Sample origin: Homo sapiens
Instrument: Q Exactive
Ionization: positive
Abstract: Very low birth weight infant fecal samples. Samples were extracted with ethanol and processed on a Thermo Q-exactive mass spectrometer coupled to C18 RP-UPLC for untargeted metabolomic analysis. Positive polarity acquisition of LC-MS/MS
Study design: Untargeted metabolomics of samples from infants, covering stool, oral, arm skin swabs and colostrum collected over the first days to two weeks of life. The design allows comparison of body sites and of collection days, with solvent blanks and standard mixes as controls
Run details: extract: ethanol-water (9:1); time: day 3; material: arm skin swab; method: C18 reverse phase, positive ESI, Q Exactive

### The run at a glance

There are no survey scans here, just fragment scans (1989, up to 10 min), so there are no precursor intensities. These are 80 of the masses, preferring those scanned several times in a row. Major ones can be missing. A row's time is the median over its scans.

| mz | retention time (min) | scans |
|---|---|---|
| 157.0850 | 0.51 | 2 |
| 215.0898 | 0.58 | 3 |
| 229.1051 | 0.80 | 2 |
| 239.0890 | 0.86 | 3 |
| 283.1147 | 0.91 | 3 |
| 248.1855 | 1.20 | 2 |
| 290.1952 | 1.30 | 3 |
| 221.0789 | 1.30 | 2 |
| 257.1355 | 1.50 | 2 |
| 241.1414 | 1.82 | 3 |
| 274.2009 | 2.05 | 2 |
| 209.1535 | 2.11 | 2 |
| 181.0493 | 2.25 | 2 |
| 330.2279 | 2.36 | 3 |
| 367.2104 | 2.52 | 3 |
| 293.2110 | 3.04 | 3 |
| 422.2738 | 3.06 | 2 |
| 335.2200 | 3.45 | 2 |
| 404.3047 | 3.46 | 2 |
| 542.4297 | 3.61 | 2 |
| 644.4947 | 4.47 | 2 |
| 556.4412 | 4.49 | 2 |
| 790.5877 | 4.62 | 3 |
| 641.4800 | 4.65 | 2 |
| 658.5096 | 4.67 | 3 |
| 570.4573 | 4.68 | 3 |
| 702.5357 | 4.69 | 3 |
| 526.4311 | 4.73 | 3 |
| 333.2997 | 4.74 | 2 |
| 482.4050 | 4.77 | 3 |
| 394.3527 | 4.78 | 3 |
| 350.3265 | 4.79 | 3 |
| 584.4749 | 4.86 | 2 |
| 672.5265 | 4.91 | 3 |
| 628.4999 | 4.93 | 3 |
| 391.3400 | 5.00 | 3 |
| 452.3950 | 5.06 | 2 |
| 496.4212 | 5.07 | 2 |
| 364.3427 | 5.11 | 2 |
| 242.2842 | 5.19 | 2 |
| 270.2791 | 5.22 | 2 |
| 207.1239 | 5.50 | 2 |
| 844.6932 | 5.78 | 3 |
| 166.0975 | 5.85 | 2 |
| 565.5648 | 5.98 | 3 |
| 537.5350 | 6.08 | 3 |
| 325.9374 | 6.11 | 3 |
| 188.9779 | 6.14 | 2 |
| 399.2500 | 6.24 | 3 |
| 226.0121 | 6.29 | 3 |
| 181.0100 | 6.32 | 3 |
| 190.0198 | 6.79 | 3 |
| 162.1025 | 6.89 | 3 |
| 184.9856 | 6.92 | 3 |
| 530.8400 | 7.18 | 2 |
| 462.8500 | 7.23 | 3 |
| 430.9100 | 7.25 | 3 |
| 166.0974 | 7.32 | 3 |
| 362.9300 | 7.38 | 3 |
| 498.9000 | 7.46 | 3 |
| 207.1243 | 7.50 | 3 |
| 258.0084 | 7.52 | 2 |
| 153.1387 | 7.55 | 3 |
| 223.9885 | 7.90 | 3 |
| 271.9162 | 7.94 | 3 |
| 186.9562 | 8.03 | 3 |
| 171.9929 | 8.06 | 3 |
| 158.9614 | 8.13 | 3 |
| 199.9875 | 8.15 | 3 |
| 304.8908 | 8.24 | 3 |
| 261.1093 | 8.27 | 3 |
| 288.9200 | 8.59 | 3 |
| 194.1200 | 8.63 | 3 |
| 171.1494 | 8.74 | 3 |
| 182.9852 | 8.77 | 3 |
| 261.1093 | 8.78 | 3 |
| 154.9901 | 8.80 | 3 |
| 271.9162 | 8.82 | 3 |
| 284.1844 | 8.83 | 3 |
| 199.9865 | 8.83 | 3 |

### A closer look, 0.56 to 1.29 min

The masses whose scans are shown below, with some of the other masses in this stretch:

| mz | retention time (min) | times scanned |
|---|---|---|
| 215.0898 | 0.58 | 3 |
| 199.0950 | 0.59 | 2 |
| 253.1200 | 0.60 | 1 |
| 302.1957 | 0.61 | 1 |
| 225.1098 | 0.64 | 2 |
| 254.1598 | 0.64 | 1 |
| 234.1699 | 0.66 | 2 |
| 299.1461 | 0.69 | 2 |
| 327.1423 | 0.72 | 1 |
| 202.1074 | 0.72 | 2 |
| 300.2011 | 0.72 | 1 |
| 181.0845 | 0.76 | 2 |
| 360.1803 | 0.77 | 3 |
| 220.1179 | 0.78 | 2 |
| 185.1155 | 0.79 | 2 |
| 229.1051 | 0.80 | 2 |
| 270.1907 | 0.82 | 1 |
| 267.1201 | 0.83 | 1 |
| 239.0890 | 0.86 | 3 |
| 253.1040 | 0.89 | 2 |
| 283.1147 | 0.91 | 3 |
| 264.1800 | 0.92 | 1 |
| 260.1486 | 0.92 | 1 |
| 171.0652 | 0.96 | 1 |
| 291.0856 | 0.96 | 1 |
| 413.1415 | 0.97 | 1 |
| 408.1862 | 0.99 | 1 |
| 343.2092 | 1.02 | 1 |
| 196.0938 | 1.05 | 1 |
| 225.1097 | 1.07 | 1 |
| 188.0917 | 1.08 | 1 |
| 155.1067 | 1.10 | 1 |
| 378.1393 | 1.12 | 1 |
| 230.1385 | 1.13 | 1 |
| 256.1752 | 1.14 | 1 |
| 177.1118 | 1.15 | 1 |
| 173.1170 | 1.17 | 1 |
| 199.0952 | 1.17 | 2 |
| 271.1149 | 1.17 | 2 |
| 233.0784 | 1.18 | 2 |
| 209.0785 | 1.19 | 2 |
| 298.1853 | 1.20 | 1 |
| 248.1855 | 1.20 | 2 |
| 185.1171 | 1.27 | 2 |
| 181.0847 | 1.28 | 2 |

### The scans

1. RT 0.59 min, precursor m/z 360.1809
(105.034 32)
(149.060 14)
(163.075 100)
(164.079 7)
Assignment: [M+NH4]+ of C20H22O5; best candidate, uncertain: Di(propylene glycol) dibenzoate, CC(COCC(C)OC(=O)c1ccccc1)OC(=O)c1ccccc1. Confidence 0.62. Likely class: Benzene and substituted derivatives.
Peaks: 105.034: C7H5O+; 149.060: C9H9O2+; 163.075: C10H11O2+
Candidates for C20H22O5 [M+NH4]+, with the chance of each: Di(propylene glycol) dibenzoate, CC(COCC(C)OC(=O)c1ccccc1)OC(=O)c1ccccc1: 62%; 2-(2-benzoyloxypropoxy)propyl benzoate, CC(COC(=O)c1ccccc1)OCC(C)OC(=O)c1ccccc1: 14%; 2-(1-benzoyloxypropan-2-yloxy)propyl benzoate, CC(COC(=O)c1ccccc1)OC(C)COC(=O)c1ccccc1: 6%; 3-(3-benzoyloxypropoxy)propyl benzoate, O=C(OCCCOCCCOC(=O)c1ccccc1)c1ccccc1: 4%; none of these: 14%

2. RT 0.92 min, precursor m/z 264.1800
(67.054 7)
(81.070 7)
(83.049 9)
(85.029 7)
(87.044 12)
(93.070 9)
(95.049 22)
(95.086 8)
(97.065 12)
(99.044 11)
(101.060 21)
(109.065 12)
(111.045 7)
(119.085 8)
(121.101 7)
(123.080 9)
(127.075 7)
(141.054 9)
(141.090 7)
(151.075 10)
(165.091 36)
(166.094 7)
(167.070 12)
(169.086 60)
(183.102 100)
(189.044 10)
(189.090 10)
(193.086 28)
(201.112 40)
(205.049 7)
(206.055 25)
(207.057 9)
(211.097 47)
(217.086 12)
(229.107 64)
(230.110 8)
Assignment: Composition C12H26NO5+; not identified further. Another ion of the same compound would help confirm this. Confidence 0.90.
Peaks: 67.054: C5H7+; 81.070: C6H9+; 83.049: C5H7O+; 85.029: C4H5O2+; 87.044: C4H7O2+; 93.070: C7H9+; 95.049: C6H7O+; 95.086: C7H11+; 97.065: C6H9O+; 99.044: C5H7O2+; 101.060: C5H9O2+; 109.065: C7H9O+; 111.045: C6H7O2+; 119.085: C9H11+; 121.101: C9H13+; 123.080: C8H11O+; 127.075: C7H11O2+; 141.054: C7H9O3+; 141.090: C8H13O2+; 151.075: C9H11O2+; 165.091: C10H13O2+; 169.086: C9H13O3+; 183.102: C10H15O3+; 201.112: C10H17O4+

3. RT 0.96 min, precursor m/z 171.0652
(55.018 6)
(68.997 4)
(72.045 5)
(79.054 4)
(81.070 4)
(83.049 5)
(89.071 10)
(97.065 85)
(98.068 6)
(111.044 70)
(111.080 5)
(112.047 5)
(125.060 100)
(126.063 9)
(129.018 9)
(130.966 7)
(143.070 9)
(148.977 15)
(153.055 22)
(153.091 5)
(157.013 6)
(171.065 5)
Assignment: Composition C8H11O4+; not identified further. Confidence 1.00.
Peaks: 55.018: C3H3O+; 68.997: C3HO2+; 79.054: C6H7+; 81.070: C6H9+; 83.049: C5H7O+; 97.065: C6H9O+; 111.044: C6H7O2+; 125.060: C7H9O2+; 129.018: C5H5O4+; 143.070: C7H11O3+; 153.055: C8H9O3+; 171.065: C8H11O4+ (precursor)

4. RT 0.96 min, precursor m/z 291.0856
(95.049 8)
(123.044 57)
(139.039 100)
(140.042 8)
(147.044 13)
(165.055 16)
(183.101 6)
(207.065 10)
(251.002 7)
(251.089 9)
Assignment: Level 3: C15H14O6 | [M+H]+ | epicatechin or isomer | c1c(O)cc2c(c1O)CC(O)C(c1ccc(O)c(O)c1)O2 Alternative with the same formula: 3`,4,4`,5,7-Pentahydroxyflavan (Oc1cc(O)c2c(c1)OC(c1ccc(O)c(O)c1)CC2O). (Phenylpropanoids and polyketides / Flavonoids).
Peaks: 95.049: C6H7O+; 123.044: C7H7O2+; 139.039: C7H7O3+; 147.044: C9H7O2+; 165.055: C9H9O3+; 207.065: C11H11O4+

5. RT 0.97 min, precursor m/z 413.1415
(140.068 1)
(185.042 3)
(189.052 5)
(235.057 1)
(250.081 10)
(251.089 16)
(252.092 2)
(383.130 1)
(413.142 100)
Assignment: C17H26NaO10+; most likely C17H26O10 as [M+Na]+. No structure assigned. Confidence 0.99.
Peaks: 185.042: C6H10NaO5+; 189.052: C9H10NaO3+; 235.057: C10H12NaO5+; 250.081: C11H15NaO5+•; 251.089: C11H16NaO5+; 383.130: C16H24NaO9+; 413.142: C17H26NaO10+ (precursor)
Candidates for C17H26O10 [M+Na]+, with the chance of each: COc1cc(CC(O)CO)cc(OC)c1OC1OC(CO)C(O)C(O)C1O: 48%; none of these: 52%

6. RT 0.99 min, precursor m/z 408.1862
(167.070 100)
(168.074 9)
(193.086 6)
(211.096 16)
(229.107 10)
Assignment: Appears at about the same time as scan 5, and together they fit one molecule, C17H26O10, as [M+Na]+ there and [M+NH4]+ here. [M+NH4]+ of C17H26O10; a weak lead is COc1cc(CC(O)CO)cc(OC)c1OC1OC(CO)C(O)C(O)C1O or something close to it. Confidence 0.53.
Peaks: 167.070: C9H11O3+; 193.086: C11H13O3+; 211.096: C11H15O4+; 229.107: C11H17O5+

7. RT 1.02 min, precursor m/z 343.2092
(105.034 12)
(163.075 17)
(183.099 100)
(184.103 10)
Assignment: Composition C16H32NaO6+; not identified further. Confidence 0.97.
Peaks: 105.034: C7H5O+; 163.075: C10H11O2+; 183.099: C8H16NaO3+

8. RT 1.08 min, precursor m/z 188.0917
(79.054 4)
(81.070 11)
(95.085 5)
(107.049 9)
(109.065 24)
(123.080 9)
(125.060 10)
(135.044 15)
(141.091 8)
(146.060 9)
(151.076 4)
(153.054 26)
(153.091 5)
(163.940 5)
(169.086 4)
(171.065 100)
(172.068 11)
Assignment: C8H14NO4+; most likely C8H10O4 as [M+NH4]+. No structure assigned. Confidence 0.90.
Peaks: 79.054: C6H7+; 81.070: C6H9+; 95.085: C7H11+; 107.049: C7H7O+; 109.065: C7H9O+; 125.060: C7H9O2+; 135.044: C8H7O2+; 153.054: C8H9O3+; 171.065: C8H11O4+

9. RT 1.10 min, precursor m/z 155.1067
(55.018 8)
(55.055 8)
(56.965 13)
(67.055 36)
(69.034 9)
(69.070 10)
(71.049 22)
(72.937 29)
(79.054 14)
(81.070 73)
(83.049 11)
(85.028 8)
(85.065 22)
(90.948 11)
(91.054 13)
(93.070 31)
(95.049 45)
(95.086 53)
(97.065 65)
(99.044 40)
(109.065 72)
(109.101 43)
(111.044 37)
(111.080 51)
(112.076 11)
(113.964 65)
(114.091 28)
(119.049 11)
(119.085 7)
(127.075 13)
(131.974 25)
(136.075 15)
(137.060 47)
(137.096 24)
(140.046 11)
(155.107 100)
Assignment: C9H15O2+; most likely C9H14O2 as [M+H]+. No structure assigned. Confidence 0.95.
Peaks: 55.018: C3H3O+; 55.055: C4H7+; 67.055: C5H7+; 69.034: C4H5O+; 69.070: C5H9+; 71.049: C4H7O+; 79.054: C6H7+; 81.070: C6H9+; 83.049: C5H7O+; 85.028: C4H5O2+; 85.065: C5H9O+; 91.054: C7H7+; 93.070: C7H9+; 95.049: C6H7O+; 95.086: C7H11+; 97.065: C6H9O+; 99.044: C5H7O2+; 109.065: C7H9O+; 109.101: C8H13+; 111.044: C6H7O2+; 111.080: C7H11O+; 119.085: C9H11+; 127.075: C7H11O2+; 137.096: C9H13O+; 155.107: C9H15O2+ (precursor)
Candidates for C9H14O2 [M+H]+, with the chance of each: 4-methyloct-3-ene-2,7-dione, CC(=O)C=C(C)CCC(C)=O: 6%; 3-methyloct-3-ene-2,7-dione, CC(=O)CCC=C(C)C(C)=O: 6%; none of these: 88%

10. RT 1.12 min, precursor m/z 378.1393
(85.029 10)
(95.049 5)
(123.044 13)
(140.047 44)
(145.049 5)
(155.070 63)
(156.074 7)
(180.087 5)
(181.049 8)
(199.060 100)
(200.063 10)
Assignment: [M+NH4]+ of C15H20O10: Glucosyringic acid, COc1cc(C(=O)O)cc(OC)c1OC1OC(CO)C(O)C(O)C1O, or an isomer much like it. Confidence 0.94. Likely class: Tannins.
Peaks: 85.029: C4H5O2+; 95.049: C6H7O+; 123.044: C7H7O2+; 140.047: C7H8O3+•; 145.049: C6H9O4+; 155.070: C8H11O3+; 180.087: C6H14NO5+; 181.049: C9H9O4+; 199.060: C9H11O5+
Candidates for C15H20O10 [M+NH4]+, with the chance of each: Glucosyringic acid, COc1cc(C(=O)O)cc(OC)c1OC1OC(CO)C(O)C(O)C1O: 40%; Benzoic acid + 1O, 2MeO, O-Hex, COc1cc(C(=O)OC2OC(CO)C(O)C(O)C2O)cc(OC)c1O: 12%; none of these: 48%

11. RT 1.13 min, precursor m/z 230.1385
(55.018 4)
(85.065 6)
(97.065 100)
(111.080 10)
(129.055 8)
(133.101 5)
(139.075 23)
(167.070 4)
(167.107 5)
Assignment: Composition C11H20NO4+; not identified further. Confidence 1.00.
Peaks: 55.018: C3H3O+; 85.065: C5H9O+; 97.065: C6H9O+; 111.080: C7H11O+; 129.055: C6H9O3+; 133.101: C10H13+; 139.075: C8H11O2+; 167.070: C9H11O3+; 167.107: C10H15O2+

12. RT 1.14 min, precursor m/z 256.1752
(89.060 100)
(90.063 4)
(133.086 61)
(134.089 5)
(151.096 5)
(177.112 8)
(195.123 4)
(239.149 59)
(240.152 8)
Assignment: Best structure, with high confidence: pentaethylene glycol, OCCOCCOCCOCCOCCO (C10H22O6, [M+NH4]+). Confidence 0.91. Likely class: Organooxygen compounds.
Peaks: 89.060: C4H9O2+; 133.086: C6H13O3+; 151.096: C6H15O4+; 177.112: C8H17O4+; 195.123: C8H19O5+; 239.149: C10H23O6+
Candidates for C10H22O6 [M+NH4]+, with the chance of each: pentaethylene glycol, OCCOCCOCCOCCOCCO: 91%; none of these: 9%

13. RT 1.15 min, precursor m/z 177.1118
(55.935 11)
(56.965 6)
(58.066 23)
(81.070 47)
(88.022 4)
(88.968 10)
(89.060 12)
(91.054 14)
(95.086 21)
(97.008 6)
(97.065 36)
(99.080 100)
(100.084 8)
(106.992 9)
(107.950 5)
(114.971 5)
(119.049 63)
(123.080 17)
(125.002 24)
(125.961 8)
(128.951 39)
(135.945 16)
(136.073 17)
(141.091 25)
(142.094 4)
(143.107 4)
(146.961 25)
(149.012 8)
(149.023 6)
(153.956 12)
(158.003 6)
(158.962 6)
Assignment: C8H17O4+; most likely C8H16O4 as [M+H]+. No structure assigned. Confidence 0.94.
Peaks: 81.070: C6H9+; 89.060: C4H9O2+; 91.054: C7H7+; 95.086: C7H11+; 97.065: C6H9O+; 99.080: C6H11O+; 123.080: C8H11O+; 141.091: C8H13O2+

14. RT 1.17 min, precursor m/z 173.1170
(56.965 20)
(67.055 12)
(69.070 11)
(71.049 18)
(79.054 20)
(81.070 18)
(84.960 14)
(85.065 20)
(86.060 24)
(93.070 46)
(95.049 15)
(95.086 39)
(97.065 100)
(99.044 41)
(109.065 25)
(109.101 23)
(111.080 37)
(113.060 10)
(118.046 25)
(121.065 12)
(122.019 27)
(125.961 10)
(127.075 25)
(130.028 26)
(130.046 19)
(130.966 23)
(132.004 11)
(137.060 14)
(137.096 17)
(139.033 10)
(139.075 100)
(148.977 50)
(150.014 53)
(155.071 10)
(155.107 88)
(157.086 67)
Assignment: Composition C9H17O3+; not identified further. Confidence 0.99.
Peaks: 67.055: C5H7+; 69.070: C5H9+; 71.049: C4H7O+; 79.054: C6H7+; 81.070: C6H9+; 85.065: C5H9O+; 93.070: C7H9+; 95.049: C6H7O+; 95.086: C7H11+; 97.065: C6H9O+; 99.044: C5H7O2+; 109.065: C7H9O+; 109.101: C8H13+; 111.080: C7H11O+; 113.060: C6H9O2+; 121.065: C8H9O+; 127.075: C7H11O2+; 137.096: C9H13O+; 139.075: C8H11O2+; 155.107: C9H15O2+; 157.086: C8H13O3+

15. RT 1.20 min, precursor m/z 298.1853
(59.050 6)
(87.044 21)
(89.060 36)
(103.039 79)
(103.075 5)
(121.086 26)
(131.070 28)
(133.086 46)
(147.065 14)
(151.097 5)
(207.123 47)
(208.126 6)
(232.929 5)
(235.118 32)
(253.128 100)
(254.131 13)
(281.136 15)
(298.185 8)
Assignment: C12H28NO7+; most likely C12H24O7 as [M+NH4]+. No structure assigned. Confidence 0.97. Likely class: Carboxylic acids and derivatives.
Peaks: 59.050: C3H7O+; 87.044: C4H7O2+; 89.060: C4H9O2+; 103.039: C4H7O3+; 103.075: C5H11O2+; 121.086: C5H13O3+; 131.070: C6H11O3+; 133.086: C6H13O3+; 147.065: C6H11O4+; 151.097: C6H15O4+; 207.123: C9H19O5+; 235.118: C10H19O6+; 253.128: C10H21O7+; 298.185: C12H28NO7+ (precursor)
Candidates for C12H24O7 [M+NH4]+, with the chance of each: CCOC(=O)COCCOCCOCCOCCO: 48%; none of these: 52%

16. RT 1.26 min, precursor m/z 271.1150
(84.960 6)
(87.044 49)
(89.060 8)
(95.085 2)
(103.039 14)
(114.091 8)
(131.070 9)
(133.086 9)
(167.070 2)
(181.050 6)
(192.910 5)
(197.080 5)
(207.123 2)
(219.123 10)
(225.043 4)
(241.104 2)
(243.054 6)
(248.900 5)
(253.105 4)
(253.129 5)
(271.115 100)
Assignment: Composition C11H20NaO6+; not identified further. Another ion of the same compound would help confirm this. Confidence 0.91.
Peaks: 87.044: C4H7O2+; 89.060: C4H9O2+; 95.085: C7H11+; 103.039: C4H7O3+; 131.070: C6H11O3+; 133.086: C6H13O3+; 167.070: C9H11O3+; 207.123: C9H19O5+; 219.123: C10H19O5+; 241.104: C10H18NaO5+; 253.105: C11H18NaO5+; 271.115: C11H20NaO6+ (precursor)

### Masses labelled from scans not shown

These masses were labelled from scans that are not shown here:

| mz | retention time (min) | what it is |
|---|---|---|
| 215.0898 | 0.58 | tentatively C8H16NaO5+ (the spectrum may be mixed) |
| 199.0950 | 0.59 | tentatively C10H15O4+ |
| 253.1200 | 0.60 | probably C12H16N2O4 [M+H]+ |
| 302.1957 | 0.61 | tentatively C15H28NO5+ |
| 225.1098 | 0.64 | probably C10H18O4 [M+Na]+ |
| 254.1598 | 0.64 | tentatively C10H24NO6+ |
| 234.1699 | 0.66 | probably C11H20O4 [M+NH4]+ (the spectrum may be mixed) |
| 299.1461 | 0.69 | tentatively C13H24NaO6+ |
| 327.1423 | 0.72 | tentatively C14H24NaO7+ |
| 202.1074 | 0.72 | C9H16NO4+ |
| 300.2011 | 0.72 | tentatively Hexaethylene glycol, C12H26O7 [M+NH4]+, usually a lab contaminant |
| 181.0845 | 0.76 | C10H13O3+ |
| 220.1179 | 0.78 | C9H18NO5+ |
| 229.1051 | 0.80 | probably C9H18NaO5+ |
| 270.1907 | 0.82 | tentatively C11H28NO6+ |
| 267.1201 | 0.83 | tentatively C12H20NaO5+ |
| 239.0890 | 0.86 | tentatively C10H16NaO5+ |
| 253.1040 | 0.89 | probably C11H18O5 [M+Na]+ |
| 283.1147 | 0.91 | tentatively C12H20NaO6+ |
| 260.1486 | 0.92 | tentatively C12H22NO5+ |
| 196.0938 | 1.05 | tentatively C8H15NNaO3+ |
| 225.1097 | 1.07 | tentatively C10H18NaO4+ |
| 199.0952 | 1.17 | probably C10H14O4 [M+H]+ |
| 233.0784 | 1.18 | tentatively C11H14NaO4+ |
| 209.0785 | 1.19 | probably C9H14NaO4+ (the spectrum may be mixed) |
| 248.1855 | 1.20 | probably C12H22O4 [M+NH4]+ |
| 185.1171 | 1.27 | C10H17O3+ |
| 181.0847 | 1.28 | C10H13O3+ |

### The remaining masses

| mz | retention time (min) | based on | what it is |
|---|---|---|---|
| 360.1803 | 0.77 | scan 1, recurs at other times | tentatively Di(propylene glycol) dibenzoate, C20H22O5 [M+NH4]+, usually a lab contaminant (perhaps background, or a peak's tail) |
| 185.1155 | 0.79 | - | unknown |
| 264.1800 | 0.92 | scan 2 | probably C12H26NO5+ |
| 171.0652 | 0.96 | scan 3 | C8H11O4+ |
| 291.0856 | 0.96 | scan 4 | tentatively epicatechin or an isomer, C15H14O6 [M+H]+ |
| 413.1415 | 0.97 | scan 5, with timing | probably [M+Na]+ of the molecule that gives 408.1862 (tentatively COc1cc(CC(O)CO)cc(OC)c1OC1OC(CO)C(O)C(O)C1O or an isomer) |
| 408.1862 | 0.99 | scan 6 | tentatively COc1cc(CC(O)CO)cc(OC)c1OC1OC(CO)C(O)C(O)C1O or an isomer, C17H26O10 [M+NH4]+ |
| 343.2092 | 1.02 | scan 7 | C16H32NaO6+ |
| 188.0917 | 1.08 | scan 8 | probably C8H10O4 [M+NH4]+ |
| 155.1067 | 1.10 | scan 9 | probably C9H14O2 [M+H]+ |
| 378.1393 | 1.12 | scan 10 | Glucosyringic acid or an isomer, C15H20O10 [M+NH4]+ |
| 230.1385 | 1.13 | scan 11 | C11H20NO4+ |
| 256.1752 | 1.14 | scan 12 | pentaethylene glycol, C10H22O6 [M+NH4]+, usually a lab contaminant |
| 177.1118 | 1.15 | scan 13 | probably C8H16O4 [M+H]+ |
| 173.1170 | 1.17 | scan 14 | C9H17O3+ |
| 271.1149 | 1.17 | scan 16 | probably C11H20NaO6+ |
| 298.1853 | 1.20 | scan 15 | probably C12H24O7 [M+NH4]+ |

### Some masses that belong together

- At 0.99 min, 2 masses probably come from one molecule, tentatively COc1cc(CC(O)CO)cc(OC)c1OC1OC(CO)C(O)C(O)C1O or an isomer (C17H26O10): 408.1862 [M+NH4]+ and 413.1415 [M+Na]+.